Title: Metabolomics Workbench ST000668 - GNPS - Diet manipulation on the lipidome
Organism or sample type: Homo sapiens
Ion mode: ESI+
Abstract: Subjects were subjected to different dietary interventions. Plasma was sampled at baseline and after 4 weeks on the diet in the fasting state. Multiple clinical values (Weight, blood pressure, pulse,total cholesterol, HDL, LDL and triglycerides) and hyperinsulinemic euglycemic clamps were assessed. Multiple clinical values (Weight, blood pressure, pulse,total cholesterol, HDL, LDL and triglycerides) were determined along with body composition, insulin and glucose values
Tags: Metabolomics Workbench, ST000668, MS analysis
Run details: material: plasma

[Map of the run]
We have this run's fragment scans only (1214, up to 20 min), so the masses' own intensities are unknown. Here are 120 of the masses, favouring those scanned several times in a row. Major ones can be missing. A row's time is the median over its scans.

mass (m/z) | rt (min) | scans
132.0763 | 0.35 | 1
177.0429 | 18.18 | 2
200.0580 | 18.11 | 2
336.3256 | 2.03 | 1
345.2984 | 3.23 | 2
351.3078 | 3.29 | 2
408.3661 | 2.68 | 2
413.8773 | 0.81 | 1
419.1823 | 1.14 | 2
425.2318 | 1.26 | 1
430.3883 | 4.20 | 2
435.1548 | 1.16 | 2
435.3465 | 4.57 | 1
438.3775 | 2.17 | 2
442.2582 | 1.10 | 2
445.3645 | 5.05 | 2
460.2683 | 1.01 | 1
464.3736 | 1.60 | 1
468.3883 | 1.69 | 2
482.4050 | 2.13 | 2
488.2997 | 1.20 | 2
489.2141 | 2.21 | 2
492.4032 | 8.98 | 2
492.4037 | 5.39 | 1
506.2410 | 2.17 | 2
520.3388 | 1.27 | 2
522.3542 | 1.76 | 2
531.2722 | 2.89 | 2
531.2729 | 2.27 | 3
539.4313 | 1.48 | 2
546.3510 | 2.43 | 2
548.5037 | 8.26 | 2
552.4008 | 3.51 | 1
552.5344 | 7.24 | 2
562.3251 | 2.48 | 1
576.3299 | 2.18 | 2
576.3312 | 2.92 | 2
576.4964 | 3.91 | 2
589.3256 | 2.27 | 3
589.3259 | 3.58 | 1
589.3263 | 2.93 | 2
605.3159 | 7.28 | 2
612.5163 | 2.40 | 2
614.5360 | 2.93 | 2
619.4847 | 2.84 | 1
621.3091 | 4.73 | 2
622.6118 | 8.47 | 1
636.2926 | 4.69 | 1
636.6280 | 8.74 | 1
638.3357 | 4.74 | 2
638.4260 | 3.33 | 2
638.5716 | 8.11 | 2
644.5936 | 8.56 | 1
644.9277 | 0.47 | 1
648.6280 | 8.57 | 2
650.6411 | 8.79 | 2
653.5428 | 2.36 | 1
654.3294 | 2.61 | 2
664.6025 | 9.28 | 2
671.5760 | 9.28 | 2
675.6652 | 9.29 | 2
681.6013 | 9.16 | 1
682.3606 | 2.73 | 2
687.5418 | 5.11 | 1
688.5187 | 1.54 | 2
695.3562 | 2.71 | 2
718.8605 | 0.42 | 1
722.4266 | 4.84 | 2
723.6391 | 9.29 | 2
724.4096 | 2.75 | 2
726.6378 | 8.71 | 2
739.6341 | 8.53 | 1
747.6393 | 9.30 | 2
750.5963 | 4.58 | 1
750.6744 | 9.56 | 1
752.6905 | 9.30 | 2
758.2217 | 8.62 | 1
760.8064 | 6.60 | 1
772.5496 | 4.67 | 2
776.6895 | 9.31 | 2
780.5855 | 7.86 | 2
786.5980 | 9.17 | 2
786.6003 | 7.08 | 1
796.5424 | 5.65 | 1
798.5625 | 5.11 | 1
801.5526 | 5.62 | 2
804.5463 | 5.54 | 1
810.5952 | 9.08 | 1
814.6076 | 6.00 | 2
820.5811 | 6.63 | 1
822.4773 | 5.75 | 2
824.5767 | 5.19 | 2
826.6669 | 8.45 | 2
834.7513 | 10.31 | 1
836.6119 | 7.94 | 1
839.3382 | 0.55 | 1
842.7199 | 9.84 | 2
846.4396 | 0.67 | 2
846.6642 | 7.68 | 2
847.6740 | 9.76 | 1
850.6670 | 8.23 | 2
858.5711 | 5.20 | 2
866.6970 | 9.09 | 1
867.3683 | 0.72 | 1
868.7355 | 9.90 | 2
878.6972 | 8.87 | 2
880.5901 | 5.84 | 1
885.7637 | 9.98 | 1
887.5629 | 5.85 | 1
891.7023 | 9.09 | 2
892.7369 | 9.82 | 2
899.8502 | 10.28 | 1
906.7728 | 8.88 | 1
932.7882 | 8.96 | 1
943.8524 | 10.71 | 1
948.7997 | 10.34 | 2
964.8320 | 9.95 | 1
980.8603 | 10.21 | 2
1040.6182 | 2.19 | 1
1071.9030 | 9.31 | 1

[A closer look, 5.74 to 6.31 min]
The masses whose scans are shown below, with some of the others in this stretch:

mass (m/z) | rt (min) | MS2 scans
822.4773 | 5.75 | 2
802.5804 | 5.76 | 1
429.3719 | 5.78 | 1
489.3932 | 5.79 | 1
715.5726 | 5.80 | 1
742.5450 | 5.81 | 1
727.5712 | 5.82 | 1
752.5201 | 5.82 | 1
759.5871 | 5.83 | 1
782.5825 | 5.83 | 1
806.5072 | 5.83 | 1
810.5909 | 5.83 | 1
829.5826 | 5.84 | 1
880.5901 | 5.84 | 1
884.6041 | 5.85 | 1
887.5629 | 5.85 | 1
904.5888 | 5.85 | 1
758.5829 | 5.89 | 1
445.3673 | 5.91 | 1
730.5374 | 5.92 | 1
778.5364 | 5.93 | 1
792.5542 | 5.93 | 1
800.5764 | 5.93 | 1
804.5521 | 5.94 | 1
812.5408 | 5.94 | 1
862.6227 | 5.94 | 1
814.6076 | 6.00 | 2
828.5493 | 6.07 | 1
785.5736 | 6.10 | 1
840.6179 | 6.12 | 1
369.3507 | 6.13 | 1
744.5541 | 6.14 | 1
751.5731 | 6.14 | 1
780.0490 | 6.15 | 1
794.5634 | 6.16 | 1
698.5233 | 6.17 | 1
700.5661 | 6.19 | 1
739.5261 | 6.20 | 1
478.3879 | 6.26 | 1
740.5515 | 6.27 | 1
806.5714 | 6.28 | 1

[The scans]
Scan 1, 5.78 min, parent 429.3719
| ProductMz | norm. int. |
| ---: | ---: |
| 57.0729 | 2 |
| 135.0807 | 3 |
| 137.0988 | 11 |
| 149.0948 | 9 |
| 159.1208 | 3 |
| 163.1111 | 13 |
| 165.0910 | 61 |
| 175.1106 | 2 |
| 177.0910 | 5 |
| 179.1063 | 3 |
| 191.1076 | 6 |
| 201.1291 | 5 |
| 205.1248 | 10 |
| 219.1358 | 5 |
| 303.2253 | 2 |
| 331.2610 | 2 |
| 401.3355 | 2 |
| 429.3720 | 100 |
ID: The ion is C29H49O2+. Estimated probability 0.97. Likely class: Prenol lipids.
Peaks:
135.0807 = C9H11O+
163.1111 = C11H15O+
165.0910 = C10H13O2+
175.1106 = C12H15O+
177.0910 = C11H13O2+
179.1063 = C11H15O2+
191.1076 = C12H15O2+
429.3720 = C29H49O2+ precursor

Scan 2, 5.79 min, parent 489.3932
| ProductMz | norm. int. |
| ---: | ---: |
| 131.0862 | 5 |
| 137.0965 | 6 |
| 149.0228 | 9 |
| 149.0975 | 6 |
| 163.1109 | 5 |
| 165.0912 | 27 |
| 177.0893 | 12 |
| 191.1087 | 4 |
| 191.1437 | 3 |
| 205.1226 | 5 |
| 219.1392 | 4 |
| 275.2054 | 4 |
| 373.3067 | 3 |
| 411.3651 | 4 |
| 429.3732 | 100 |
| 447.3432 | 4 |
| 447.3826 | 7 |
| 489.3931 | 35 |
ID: The ion is C31H53O4+. Estimated probability 0.98.
Peaks:
131.0862 = C10H11+
137.0965 = C9H13O+
149.0228 = C8H5O3+
163.1109 = C11H15O+
165.0912 = C10H13O2+
205.1226 = C13H17O2+
429.3732 = C29H49O2+
447.3826 = C29H51O3+
489.3931 = C31H53O4+ precursor

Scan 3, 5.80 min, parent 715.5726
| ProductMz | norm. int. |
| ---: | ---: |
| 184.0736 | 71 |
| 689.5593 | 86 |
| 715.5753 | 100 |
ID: Probably SM 35:2;O2, C40H79N2O6P, as [M+H]+. Estimated probability 0.86.
Peaks:
184.0736 = C5H15NO4P+
689.5593 = C38H78N2O6P+
715.5753 = C40H80N2O6P+ precursor

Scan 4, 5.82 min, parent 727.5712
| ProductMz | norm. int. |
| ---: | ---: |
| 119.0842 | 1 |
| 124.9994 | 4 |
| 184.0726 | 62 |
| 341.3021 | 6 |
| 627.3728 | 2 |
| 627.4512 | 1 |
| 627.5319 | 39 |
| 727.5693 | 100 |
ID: SM 36:3;O2, C41H79N2O6P, [M+H]+; sphingomyelin by its class-specific fragments.
Peaks:
124.9994 = C2H6O4P+
184.0726 = C5H15NO4P+
727.5693 = C41H80N2O6P+ precursor

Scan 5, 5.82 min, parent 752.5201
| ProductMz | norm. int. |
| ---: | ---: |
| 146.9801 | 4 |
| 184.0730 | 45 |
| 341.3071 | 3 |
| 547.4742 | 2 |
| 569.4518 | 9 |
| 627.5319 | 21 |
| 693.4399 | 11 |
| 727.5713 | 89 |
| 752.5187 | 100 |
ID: Best ion formula, uncertain: C42H75NO8P+. The call may need more than this one scan.

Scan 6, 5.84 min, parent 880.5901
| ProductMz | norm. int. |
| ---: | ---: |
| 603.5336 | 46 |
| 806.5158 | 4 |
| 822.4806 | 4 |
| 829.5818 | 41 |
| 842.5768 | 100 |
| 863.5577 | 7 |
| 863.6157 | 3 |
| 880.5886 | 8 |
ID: Best ion formula, uncertain: C45H87NO13P+. Estimated probability 0.51.
Peaks:
603.5336 = C39H71O4+
842.5768 = C42H85NO13P+
880.5886 = C45H87NO13P+ precursor

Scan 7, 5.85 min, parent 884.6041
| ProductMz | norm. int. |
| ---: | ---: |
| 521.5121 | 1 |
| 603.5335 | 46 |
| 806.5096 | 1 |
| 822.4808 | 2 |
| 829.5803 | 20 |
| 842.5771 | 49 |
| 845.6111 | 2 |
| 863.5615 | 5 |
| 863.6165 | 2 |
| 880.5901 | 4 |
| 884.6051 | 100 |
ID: A weak lead: Hex2Cer 34:1;O2, C46H87NO13, [M+Na]+. This ion alone may not settle the call. Estimated probability 0.62.

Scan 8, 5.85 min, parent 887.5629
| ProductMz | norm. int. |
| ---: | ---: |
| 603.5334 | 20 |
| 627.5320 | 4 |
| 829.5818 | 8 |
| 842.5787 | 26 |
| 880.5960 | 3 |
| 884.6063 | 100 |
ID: The ion is C47H84O13P+. This ion alone may not settle the call. Much of the strong signal is not assigned to this ion.

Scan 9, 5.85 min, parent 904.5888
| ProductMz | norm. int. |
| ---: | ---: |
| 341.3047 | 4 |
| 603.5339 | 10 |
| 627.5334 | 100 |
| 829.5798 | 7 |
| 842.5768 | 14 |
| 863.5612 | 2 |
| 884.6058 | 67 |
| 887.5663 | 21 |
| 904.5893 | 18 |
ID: Level 3: PI 38:4 | C47H83O13P | [M+NH4]+.
Peaks:
341.3047 = C21H41O3+
603.5339 = C39H71O4+
627.5334 = C41H71O4+
887.5663 = C47H84O13P+
904.5893 = C47H87NO13P+ precursor

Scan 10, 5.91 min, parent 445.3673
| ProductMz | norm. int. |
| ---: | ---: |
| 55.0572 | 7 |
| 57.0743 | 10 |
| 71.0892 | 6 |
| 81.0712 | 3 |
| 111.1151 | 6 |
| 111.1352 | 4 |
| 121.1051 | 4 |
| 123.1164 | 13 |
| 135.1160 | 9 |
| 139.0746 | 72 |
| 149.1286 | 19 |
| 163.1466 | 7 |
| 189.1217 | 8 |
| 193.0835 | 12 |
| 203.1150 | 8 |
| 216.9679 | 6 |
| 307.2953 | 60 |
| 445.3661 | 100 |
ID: The ion is C29H49O3+. This scan alone may not settle the call.

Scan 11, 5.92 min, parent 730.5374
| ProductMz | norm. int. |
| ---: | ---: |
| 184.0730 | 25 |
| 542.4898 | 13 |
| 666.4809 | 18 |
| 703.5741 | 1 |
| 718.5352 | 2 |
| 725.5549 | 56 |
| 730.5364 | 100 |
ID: Best ion formula, uncertain: C40H77NO8P+.

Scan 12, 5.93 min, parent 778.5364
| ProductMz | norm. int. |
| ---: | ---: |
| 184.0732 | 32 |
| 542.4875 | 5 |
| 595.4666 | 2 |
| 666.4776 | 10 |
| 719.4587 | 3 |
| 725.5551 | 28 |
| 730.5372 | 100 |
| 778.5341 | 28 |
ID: Best ion formula, uncertain: C44H77NO8P+.

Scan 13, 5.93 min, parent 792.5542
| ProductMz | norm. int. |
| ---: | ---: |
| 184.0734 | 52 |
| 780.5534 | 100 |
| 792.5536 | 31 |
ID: Ion C45H79NO8P+, likely [M+H]+ of C45H78NO8P; structure open. This scan alone may not settle the call. Estimated probability 0.73.
Peaks:
184.0734 = C5H15NO4P+
792.5536 = C45H79NO8P+ precursor

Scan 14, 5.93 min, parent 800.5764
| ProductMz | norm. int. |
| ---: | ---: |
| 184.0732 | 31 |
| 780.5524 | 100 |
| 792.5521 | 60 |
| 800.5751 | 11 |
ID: Best ion formula, uncertain: C44H83NO9P+.

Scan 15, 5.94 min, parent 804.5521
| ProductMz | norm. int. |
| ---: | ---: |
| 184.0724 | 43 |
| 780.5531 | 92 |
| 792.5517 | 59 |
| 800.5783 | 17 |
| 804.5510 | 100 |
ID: Best ion formula, uncertain: C46H79NO8P+.

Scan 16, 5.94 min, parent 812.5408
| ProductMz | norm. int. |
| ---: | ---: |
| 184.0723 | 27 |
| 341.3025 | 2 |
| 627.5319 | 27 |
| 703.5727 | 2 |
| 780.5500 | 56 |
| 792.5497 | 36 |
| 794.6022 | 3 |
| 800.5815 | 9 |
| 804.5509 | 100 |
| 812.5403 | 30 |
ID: The ion is C44H79NO10P+.

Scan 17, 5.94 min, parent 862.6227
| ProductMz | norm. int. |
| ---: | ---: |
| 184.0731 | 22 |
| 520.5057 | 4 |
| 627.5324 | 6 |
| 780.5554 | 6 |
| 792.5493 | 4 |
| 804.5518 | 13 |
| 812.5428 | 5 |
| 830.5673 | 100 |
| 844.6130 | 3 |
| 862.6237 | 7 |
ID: The ion is C46H88NO13+. This scan alone may not settle the call.

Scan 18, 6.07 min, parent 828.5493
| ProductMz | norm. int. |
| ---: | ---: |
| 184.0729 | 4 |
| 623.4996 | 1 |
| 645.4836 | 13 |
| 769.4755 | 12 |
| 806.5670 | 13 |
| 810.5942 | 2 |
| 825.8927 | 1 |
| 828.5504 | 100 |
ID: Best ion formula, uncertain: C46H80NNaO8P+. Estimated probability 0.85. Likely class: Glycerophospholipids.
Peaks:
769.4755 = C43H71NaO8P+
828.5504 = C46H80NNaO8P+ precursor

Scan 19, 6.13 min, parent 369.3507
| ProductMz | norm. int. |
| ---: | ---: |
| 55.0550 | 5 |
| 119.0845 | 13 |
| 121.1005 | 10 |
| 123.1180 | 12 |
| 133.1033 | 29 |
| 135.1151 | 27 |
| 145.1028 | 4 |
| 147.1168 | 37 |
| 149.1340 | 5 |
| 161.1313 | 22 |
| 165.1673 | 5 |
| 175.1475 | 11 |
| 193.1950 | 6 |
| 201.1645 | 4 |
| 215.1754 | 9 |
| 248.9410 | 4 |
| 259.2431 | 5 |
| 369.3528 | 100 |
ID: The ion is C27H45+. Estimated probability 0.99. Likely class: Steroids and steroid derivatives.
Peaks:
55.0550 = C4H7+
119.0845 = C9H11+
121.1005 = C9H13+
147.1168 = C11H15+
161.1313 = C12H17+
175.1475 = C13H19+
193.1950 = C14H25+
201.1645 = C15H21+
259.2431 = C19H31+
369.3528 = C27H45+ precursor
Structure candidates, most likely first:
CC(C)CCCC(C)C1CCC2C3C=CC4=CCCCC4(C)C3CCC12C as [M+H]+ 18%
CC(C)CCCC(C)C1CCC2C3C(O)CC4=CCCCC4(C)C3CCC12C as [M+H-H2O]+ 3%
none of these 79%

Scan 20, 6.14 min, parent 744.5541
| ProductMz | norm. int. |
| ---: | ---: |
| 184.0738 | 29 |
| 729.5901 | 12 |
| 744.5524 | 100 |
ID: Ion C41H79NO8P+, likely [M+H]+ of C41H78NO8P; structure open. Estimated probability 0.81. Likely class: Glycerophospholipids.
Peaks:
184.0738 = C5H15NO4P+
744.5524 = C41H79NO8P+ precursor

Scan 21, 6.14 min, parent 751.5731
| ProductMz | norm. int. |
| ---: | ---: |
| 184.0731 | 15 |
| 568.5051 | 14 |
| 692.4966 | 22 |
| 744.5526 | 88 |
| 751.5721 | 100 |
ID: The ion is C41H81N2NaO6P+.

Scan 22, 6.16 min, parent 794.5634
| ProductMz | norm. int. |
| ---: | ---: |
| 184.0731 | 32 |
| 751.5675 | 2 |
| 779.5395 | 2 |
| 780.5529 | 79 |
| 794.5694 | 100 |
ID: Best ion formula, uncertain: C45H81NO8P+. Estimated probability 0.51.
Peaks:
184.0731 = C5H15NO4P+
780.5529 = C44H79NO8P+
794.5694 = C45H81NO8P+ precursor

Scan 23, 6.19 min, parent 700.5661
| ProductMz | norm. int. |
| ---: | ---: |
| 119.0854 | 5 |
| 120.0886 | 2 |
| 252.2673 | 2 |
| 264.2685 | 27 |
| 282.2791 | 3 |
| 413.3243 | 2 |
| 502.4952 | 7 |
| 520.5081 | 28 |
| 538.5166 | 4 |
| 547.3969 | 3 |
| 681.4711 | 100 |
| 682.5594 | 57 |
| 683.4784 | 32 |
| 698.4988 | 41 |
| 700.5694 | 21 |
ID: The ion is C40H78NO8+. Much of the strong signal is not assigned to this ion.

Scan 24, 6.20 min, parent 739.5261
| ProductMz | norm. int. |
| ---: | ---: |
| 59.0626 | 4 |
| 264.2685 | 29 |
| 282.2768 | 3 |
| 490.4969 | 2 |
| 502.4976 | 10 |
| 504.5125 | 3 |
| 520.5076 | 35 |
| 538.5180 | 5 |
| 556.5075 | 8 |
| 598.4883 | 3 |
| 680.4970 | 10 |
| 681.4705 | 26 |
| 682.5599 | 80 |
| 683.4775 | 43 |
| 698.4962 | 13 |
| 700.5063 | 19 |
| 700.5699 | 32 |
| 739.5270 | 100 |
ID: Best ion formula, uncertain: C44H71N2O7+. This ion alone may not settle the call.

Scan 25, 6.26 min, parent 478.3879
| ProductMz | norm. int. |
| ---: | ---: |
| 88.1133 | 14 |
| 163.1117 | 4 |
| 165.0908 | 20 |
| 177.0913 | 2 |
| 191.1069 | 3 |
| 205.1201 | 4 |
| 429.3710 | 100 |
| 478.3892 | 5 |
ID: Best ion formula, uncertain: C29H52NO4+.

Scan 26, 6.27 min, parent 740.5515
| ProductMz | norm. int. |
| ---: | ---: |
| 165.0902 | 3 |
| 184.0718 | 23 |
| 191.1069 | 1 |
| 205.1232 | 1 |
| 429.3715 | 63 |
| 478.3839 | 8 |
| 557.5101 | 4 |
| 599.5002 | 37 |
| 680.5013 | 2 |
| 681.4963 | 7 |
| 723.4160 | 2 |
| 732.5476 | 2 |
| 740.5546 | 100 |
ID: Best ion formula, uncertain: C42H79NO7P+. This scan alone may not settle the call. Estimated probability 0.69.
Peaks:
165.0902 = C10H13O2+
429.3715 = C29H49O2+
599.5002 = C39H67O4+
740.5546 = C42H79NO7P+ precursor

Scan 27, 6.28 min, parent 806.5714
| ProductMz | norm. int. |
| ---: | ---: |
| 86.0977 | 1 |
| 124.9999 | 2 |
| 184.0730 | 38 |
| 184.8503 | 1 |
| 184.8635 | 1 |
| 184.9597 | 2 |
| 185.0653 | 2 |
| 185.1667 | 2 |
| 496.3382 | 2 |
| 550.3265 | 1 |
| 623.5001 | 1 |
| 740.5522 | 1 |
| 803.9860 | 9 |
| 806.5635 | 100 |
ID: Fragments are those of a phosphatidylcholine. Mass fits PC 38:6, C46H80NO8P, as [M+H]+.
Peaks:
124.9999 = C2H6O4P+
184.0730 = C5H15NO4P+
496.3382 = C24H51NO7P+
806.5635 = C46H81NO8P+ precursor

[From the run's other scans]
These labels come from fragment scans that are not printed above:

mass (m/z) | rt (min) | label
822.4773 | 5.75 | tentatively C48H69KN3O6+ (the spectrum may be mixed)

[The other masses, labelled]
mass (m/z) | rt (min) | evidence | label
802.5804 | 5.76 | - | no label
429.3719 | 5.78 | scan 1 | C29H49O2+
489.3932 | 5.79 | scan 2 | C31H53O4+
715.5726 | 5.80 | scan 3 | likely SM 35:2;O2, C40H79N2O6P [M+H]+
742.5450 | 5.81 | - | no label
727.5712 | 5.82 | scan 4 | SM 36:3;O2, C41H79N2O6P [M+H]+
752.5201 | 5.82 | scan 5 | tentatively C42H75NO8P+
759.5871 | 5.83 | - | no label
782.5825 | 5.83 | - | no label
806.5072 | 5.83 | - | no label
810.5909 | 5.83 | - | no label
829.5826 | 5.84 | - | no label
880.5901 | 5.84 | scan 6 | tentatively C45H87NO13P+
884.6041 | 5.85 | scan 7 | tentatively Hex2Cer 34:1;O2, C46H87NO13 [M+Na]+
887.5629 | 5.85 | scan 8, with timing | probably [M+H]+ of the molecule that gives 904.5888 (PI 38:4)
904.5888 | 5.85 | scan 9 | PI 38:4, C47H83O13P [M+NH4]+
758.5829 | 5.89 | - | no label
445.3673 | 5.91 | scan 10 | probably C29H49O3+
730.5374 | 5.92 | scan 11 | tentatively C40H77NO8P+
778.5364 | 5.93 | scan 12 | tentatively C44H77NO8P+
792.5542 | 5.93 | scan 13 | probably C45H78NO8P [M+H]+
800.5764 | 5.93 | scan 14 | tentatively C44H83NO9P+
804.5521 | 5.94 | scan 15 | tentatively C46H79NO8P+
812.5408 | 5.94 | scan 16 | probably C44H79NO10P+
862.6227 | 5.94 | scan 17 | probably C46H88NO13+
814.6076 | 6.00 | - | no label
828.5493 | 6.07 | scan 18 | tentatively C46H80NNaO8P+
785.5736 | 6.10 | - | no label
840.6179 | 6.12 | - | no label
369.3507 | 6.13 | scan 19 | C27H45+
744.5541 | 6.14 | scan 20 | probably C41H78NO8P [M+H]+
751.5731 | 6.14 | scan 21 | probably C41H81N2NaO6P+
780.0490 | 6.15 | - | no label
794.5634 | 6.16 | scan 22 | tentatively C45H81NO8P+
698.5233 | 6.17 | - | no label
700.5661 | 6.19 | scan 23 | probably C40H78NO8+ (the spectrum may be mixed)
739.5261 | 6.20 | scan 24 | tentatively C44H71N2O7+
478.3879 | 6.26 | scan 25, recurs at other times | tentatively C29H52NO4+ (perhaps background, or a peak's tail)
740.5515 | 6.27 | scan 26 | tentatively C42H79NO7P+
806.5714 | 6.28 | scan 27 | PC 38:6, C46H80NO8P [M+H]+

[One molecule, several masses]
- At 5.85 min, 2 masses probably come from one molecule, PI 38:4 (C47H83O13P): 904.5888 [M+NH4]+ and 887.5629 [M+H]+.